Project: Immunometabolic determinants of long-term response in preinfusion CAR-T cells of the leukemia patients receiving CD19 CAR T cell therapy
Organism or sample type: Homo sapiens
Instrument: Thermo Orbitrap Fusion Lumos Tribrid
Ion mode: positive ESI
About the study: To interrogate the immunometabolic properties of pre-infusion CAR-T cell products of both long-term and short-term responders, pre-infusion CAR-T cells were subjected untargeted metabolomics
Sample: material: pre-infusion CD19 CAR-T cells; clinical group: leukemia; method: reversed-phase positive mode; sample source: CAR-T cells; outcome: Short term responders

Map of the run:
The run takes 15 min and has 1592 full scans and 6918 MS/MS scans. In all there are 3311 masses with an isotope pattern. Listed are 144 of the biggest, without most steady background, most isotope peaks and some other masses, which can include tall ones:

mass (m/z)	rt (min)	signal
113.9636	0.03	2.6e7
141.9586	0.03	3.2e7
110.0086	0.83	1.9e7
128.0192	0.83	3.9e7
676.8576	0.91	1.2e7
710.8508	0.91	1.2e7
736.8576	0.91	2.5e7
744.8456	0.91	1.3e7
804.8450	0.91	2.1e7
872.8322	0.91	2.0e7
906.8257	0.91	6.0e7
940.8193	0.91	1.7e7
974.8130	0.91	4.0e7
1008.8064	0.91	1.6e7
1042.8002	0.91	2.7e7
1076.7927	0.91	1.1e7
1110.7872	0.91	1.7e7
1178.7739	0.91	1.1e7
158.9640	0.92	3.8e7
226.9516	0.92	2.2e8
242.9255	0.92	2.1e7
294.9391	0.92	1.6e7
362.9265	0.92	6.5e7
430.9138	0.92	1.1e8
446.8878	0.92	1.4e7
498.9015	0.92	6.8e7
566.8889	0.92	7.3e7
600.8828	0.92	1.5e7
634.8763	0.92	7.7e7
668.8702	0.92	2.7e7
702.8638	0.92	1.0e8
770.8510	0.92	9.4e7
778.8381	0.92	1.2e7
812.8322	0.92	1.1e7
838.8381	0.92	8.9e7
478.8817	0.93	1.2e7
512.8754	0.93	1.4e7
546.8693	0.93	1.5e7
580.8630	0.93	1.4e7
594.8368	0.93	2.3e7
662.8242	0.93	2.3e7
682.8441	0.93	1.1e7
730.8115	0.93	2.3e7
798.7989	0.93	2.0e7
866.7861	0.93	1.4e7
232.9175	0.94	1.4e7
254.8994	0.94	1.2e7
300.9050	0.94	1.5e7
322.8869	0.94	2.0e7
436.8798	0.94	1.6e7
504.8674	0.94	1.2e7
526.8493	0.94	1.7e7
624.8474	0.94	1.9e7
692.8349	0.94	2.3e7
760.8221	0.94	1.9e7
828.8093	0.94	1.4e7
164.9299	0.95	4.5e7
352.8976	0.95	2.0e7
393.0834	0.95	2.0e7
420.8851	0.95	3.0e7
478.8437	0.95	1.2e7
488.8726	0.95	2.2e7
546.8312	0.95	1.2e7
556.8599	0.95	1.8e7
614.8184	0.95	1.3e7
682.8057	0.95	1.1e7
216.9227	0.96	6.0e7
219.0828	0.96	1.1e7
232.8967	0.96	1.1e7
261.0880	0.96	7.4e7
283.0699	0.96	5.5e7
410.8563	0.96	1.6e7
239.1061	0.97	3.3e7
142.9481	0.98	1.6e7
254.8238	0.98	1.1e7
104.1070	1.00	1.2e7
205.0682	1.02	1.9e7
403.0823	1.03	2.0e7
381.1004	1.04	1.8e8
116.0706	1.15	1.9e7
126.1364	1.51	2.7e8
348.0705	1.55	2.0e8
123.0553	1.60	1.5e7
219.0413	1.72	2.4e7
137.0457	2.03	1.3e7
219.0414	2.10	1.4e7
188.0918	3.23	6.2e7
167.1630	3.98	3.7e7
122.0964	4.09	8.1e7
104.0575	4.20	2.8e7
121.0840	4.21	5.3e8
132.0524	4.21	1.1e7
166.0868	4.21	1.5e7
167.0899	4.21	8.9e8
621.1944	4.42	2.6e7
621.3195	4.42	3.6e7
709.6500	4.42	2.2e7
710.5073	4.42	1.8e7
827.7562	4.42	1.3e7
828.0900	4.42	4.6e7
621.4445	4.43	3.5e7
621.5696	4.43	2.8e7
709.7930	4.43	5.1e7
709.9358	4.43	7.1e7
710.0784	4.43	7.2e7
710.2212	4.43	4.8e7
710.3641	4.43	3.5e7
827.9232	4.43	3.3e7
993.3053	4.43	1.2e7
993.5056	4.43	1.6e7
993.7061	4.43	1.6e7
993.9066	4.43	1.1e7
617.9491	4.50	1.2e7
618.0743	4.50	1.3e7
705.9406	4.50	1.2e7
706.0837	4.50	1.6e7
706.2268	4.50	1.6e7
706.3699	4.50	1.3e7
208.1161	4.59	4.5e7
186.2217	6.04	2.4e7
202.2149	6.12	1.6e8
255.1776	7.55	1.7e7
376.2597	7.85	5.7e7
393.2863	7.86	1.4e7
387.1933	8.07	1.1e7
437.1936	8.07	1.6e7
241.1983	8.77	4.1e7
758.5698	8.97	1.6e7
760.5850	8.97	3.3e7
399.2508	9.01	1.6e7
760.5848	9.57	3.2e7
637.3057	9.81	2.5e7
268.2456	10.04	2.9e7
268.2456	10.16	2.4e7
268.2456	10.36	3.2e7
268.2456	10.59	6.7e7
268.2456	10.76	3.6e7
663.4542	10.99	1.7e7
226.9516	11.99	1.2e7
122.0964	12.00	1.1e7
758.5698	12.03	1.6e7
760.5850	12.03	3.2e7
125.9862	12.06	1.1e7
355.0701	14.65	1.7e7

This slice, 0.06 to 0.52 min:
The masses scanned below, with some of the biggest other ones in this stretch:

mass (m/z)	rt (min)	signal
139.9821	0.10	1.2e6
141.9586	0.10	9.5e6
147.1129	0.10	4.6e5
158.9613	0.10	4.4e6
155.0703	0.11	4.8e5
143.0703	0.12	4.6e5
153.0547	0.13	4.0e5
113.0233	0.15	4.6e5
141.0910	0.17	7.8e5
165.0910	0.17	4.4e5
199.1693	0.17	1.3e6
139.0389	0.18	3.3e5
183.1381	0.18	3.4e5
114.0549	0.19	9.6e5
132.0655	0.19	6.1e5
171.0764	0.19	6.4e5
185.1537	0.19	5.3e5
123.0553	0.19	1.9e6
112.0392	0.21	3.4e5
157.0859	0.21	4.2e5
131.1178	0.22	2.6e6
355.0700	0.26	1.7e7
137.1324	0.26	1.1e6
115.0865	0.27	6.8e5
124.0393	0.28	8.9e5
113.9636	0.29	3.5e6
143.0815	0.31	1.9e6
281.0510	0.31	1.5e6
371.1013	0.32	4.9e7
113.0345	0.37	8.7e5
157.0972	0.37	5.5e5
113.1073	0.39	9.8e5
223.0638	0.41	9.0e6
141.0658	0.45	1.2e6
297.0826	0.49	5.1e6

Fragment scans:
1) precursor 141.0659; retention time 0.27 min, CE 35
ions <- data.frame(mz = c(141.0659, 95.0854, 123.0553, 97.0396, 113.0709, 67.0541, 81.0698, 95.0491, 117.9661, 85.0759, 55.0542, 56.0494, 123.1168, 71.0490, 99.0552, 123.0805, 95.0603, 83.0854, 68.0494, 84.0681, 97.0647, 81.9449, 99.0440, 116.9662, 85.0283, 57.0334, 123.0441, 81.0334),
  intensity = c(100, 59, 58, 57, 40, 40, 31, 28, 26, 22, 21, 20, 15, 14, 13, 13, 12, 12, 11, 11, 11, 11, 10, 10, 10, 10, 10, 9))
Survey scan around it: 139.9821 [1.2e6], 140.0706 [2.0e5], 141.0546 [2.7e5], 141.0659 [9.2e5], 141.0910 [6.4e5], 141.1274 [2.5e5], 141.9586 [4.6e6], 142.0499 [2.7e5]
Composition C6H9N2O2+; not identified further. The spectrum may be mixed.
Peak formulas, by exact mass:
  141.0659 = C6H9N2O2+ precursor
  123.0553 = C6H7N2O+ (H2O lost)
  113.0709 = C5H9N2O+ (CO lost)
  99.0552 = C4H7N2O+ (C2H2O lost)
  97.0396 = C4H5N2O+ (C2H4O lost)
  95.0603 = C5H7N2+ (CH2O2 lost)
  85.0759 = C4H9N2+ (C2O2 lost)
  85.0283 = C4H5O2+ (C2H4N2 lost)
  81.0334 = C5H5O+ (CH4N2O lost)
  71.0490 = C4H7O+ (C2H2N2O lost)
  68.0494 = C4H6N+ (C2H3NO2 lost)
  67.0541 = C5H7+ (CH2N2O2 lost)
  57.0334 = C3H5O+ (C3H4N2O lost)
  56.0494 = C3H6N+ (C3H3NO2 lost)
  55.0542 = C4H7+ (C2H2N2O2 lost)

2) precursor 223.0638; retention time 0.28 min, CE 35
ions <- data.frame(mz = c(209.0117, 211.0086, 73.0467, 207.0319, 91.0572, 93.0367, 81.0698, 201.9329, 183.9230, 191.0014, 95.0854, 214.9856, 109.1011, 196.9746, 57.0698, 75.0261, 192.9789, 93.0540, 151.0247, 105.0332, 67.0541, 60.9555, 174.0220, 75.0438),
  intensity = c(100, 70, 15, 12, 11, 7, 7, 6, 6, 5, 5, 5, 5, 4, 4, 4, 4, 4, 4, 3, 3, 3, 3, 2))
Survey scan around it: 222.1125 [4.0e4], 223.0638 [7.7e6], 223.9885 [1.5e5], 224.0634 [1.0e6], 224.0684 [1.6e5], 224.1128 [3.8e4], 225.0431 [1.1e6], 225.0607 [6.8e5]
Low-mass fragments fit 95.0854 C7H11+, 81.0698 C6H9+.

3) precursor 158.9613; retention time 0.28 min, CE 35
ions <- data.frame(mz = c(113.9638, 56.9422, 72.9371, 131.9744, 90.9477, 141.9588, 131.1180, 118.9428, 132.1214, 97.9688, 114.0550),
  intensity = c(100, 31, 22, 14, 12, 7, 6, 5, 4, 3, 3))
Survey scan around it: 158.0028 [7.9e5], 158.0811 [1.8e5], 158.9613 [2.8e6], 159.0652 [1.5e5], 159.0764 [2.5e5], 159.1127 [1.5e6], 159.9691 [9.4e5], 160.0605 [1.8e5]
Likely salt cluster ion.

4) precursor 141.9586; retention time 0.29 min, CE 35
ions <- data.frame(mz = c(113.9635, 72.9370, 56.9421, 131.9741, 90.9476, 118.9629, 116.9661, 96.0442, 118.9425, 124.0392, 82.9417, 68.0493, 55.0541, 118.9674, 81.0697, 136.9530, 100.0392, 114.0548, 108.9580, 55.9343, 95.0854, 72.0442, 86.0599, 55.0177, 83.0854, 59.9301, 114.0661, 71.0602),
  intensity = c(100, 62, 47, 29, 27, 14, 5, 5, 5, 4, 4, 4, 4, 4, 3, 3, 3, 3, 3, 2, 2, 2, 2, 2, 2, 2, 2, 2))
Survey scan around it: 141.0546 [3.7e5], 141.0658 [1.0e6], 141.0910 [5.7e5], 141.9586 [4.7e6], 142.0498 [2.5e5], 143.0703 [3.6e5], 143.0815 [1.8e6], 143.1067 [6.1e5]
Probably not a sample metabolite as such: iron adduct ion, FeC3H4NO2+.

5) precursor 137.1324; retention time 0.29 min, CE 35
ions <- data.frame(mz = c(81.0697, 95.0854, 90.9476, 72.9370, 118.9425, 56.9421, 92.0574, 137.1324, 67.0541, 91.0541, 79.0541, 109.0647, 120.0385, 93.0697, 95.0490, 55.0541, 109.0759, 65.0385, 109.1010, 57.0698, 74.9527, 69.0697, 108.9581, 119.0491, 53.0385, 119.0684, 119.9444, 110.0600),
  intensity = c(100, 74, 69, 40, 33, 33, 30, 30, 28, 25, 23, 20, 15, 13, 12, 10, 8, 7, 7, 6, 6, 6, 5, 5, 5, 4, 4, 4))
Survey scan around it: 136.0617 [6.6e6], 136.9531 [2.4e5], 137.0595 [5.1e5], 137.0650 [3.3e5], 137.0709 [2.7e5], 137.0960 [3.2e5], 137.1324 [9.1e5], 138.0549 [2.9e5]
Composition C10H17+; not identified further. The spectrum may be mixed.

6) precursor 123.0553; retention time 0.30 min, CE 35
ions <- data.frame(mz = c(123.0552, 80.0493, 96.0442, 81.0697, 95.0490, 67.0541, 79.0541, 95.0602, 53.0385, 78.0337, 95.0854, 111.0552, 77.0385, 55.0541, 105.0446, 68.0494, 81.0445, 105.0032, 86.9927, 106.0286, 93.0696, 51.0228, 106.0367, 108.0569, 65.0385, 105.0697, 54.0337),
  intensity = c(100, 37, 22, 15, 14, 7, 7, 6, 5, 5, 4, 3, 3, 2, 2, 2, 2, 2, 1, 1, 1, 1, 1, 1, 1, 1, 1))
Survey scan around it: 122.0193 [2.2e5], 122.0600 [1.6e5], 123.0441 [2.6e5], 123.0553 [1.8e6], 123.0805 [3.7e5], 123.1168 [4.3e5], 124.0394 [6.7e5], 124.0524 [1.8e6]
Likely Nicotinamide, NC(=O)c1cccnc1 or a close isomer (C6H6N2O, [M+H]+). Likely class: Pyridines and derivatives.
Peak formulas, by exact mass:
  123.0552 = C6H7N2O+ precursor
  105.0446 = C6H5N2+ (H2O lost)
  96.0442 = C5H6NO+ (HCN lost)
  95.0602 = C5H7N2+ (CO lost)
  81.0445 = C4H5N2+ (C2H2O lost)
  80.0493 = C5H6N+ (HNCO lost)
  78.0337 = C5H4N+ (CH3NO lost)
  68.0494 = C4H6N+ (C2HNO lost)
  67.0541 = C5H7+ (CN2O lost)
  55.0541 = C4H7+ (C2N2O lost)
  53.0385 = C4H5+ (C2H2N2O lost)
Possible structures for C6H6N2O [M+H]+ (probability):
  Nicotinamide, NC(=O)c1cccnc1, p=45%
  something else, p=55%

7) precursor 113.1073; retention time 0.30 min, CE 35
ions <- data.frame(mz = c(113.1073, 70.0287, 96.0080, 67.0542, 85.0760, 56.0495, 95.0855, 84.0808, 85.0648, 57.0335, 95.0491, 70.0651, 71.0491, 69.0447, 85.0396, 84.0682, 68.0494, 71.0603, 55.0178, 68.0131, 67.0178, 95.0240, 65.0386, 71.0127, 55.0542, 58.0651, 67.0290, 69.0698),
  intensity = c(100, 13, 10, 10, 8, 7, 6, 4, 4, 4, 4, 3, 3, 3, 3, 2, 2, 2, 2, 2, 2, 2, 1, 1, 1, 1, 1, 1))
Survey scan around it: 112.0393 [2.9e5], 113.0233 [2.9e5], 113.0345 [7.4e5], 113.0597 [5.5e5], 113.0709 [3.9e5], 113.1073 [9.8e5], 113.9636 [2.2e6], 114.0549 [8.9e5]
Likely formula C6H12N2 ([M+H]+, ion C6H13N2+). The spectrum may be mixed.

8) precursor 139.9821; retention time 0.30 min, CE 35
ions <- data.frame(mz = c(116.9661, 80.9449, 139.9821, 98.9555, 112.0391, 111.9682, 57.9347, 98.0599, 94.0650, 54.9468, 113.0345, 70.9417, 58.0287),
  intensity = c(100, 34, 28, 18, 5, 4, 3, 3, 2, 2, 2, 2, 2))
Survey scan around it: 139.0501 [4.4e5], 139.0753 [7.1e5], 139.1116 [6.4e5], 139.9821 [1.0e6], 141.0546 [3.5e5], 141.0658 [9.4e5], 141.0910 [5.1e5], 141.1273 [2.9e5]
Likely inorganic or metal-containing ion.

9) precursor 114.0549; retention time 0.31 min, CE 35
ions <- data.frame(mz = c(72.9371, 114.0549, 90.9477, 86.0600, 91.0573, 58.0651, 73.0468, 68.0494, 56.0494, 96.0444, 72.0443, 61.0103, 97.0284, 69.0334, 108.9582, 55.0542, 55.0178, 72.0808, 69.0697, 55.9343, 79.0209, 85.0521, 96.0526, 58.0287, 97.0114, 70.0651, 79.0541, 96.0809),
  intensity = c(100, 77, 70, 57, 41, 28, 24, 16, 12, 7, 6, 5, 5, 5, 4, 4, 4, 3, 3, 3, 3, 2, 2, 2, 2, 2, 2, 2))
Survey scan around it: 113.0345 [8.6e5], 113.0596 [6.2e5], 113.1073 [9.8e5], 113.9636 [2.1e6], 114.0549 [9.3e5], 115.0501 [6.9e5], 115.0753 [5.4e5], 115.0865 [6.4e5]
Composition C5H8NO2+; not identified further. A better scan would help confirm this. The spectrum may be mixed.

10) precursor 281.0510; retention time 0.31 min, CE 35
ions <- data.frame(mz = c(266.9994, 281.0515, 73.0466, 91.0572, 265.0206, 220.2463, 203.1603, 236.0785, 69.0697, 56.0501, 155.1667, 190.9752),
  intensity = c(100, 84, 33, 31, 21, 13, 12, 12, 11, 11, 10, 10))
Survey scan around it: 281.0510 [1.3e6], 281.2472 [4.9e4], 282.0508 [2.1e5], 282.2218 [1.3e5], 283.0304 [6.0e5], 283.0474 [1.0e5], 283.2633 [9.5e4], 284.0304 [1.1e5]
Likely siloxane background ion.

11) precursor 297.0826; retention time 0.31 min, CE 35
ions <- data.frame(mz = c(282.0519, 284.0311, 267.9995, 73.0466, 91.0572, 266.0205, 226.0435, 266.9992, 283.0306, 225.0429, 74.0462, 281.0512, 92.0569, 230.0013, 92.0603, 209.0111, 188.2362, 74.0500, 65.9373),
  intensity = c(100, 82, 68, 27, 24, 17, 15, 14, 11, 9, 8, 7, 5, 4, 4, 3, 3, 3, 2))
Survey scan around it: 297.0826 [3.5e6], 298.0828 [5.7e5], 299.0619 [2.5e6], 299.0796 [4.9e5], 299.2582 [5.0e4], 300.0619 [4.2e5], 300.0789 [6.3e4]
Likely metal adduct ion.

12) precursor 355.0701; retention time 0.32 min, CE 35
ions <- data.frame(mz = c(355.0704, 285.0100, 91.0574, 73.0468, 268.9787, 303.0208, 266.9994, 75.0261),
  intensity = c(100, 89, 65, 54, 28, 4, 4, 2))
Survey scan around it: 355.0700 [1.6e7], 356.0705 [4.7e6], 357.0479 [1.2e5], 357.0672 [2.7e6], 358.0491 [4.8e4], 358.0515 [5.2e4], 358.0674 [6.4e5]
Likely siloxane background ion.

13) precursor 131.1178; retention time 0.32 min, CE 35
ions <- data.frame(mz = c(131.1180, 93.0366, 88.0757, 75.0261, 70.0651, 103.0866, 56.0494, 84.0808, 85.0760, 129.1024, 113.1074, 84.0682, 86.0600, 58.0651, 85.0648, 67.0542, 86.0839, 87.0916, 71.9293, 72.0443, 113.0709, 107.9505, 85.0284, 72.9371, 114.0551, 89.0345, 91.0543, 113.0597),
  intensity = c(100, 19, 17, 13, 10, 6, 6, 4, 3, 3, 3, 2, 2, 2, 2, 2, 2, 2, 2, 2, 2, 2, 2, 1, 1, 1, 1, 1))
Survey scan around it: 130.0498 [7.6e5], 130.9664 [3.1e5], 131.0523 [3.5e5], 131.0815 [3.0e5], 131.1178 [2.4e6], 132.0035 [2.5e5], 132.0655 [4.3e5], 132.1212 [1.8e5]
Composition C6H15N2O+; not identified further. Likely class: Diazinanes. Possibly formed in the source.
Peak formulas, by exact mass:
  131.1180 = C6H15N2O+ precursor
  113.1074 = C6H13N2+ (H2O lost)
  103.0866 = C4H11N2O+ (C2H4 lost)
  88.0757 = C4H10NO+ (C2H5N lost)
  87.0916 = C4H11N2+ (C2H4O lost)
  86.0600 = C4H8NO+ (C2H7N lost)
  85.0760 = C4H9N2+ (C2H6O lost)
  85.0648 = C5H9O+ (CH6N2 lost)
  84.0808 = C5H10N+ (CH5NO lost)
  72.0443 = C3H6NO+ (C3H9N lost)
  70.0651 = C4H8N+ (C2H7NO lost)
  67.0542 = C5H7+
  58.0651 = C3H8N+ (C3H7NO lost)
  56.0494 = C3H6N+ (C3H9NO lost)

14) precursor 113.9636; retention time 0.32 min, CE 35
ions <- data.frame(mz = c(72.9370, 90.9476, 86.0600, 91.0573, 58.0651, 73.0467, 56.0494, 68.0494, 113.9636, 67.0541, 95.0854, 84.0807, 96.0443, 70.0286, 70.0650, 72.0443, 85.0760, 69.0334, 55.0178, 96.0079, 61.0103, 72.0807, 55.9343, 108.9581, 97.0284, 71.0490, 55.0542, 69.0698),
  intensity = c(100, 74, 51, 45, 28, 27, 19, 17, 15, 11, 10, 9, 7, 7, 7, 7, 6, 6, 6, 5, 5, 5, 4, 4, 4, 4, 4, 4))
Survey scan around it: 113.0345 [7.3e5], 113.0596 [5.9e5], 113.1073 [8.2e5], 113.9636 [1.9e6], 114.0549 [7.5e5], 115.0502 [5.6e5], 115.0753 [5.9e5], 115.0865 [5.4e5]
Not annotated.

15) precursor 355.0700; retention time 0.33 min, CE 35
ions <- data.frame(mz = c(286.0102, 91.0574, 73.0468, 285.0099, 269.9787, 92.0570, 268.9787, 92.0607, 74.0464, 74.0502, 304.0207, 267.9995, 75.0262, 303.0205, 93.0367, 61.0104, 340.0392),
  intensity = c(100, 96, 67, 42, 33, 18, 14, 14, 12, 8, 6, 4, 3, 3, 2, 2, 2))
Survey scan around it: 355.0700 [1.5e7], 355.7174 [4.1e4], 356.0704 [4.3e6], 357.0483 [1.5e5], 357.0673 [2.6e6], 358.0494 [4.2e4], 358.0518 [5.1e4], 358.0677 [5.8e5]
Likely siloxane background ion. A better scan would help confirm this.

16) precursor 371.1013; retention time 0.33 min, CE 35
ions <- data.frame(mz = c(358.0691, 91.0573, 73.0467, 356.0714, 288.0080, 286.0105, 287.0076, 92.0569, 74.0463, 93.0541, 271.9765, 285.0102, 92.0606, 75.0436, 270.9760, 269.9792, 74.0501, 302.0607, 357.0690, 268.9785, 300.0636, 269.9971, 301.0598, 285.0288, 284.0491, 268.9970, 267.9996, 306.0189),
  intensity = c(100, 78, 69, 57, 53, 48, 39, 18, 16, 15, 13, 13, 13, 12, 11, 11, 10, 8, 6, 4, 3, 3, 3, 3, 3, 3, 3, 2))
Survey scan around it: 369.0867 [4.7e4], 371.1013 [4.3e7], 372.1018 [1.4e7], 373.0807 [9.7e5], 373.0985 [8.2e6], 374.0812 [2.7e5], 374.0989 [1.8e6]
Likely metal adduct ion.

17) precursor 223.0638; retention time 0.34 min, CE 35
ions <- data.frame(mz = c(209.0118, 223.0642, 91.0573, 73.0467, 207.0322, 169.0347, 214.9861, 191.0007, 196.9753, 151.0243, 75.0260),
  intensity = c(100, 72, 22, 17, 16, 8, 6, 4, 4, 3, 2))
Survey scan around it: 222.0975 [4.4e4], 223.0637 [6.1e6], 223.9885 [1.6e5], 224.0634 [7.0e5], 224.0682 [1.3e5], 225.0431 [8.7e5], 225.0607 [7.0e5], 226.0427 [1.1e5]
Likely metal adduct ion.

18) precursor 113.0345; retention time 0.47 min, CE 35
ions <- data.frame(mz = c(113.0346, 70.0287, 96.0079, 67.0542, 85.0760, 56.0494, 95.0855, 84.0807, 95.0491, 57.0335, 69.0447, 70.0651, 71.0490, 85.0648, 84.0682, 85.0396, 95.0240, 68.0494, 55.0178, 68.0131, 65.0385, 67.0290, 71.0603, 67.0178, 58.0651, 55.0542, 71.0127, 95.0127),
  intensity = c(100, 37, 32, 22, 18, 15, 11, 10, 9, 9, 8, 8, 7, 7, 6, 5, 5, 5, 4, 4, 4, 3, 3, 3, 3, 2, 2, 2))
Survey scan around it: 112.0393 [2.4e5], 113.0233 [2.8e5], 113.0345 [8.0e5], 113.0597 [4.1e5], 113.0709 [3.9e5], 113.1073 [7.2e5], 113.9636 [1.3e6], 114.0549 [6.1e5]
Tentatively Uracil, O=c1cc[nH]c(=O)[nH]1 (C4H4N2O2, [M+H]+). The spectrum may be mixed.

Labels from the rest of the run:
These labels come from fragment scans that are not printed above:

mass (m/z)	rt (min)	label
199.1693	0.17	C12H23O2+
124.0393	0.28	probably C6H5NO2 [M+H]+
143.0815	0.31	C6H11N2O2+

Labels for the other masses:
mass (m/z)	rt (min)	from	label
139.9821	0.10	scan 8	probably an inorganic or metal-containing ion
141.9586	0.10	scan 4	probably an iron adduct ion
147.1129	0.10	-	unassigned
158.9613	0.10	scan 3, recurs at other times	probably a salt cluster ion (perhaps background, or a peak's tail)
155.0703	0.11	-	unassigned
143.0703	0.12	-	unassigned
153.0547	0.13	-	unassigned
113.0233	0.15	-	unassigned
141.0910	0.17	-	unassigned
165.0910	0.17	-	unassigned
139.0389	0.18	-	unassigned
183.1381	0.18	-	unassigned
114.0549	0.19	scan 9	probably C5H8NO2+ (the spectrum may be mixed)
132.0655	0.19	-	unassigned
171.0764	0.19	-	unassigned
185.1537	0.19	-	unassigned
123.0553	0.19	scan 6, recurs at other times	likely Nicotinamide or an isomer, C6H6N2O [M+H]+ (perhaps background, or a peak's tail)
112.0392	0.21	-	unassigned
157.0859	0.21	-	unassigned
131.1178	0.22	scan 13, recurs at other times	C6H15N2O+ (perhaps background, or a peak's tail)
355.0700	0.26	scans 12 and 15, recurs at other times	probably a siloxane background ion (perhaps background, or a peak's tail)
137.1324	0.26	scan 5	probably C10H17+ (the spectrum may be mixed)
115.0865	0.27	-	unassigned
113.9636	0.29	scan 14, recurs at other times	unassigned (perhaps background, or a peak's tail)
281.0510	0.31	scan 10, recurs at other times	probably a siloxane background ion (perhaps background, or a peak's tail)
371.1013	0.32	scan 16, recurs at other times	probably a metal adduct ion (perhaps background, or a peak's tail)
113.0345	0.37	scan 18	tentatively Uracil, C4H4N2O2 [M+H]+ (the spectrum may be mixed)
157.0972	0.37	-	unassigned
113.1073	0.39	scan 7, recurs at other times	probably C6H12N2 [M+H]+ (the spectrum may be mixed) (perhaps background, or a peak's tail)
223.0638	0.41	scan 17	probably a metal adduct ion
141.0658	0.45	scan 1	C6H9N2O2+ (the spectrum may be mixed)
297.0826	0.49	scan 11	probably a metal adduct ion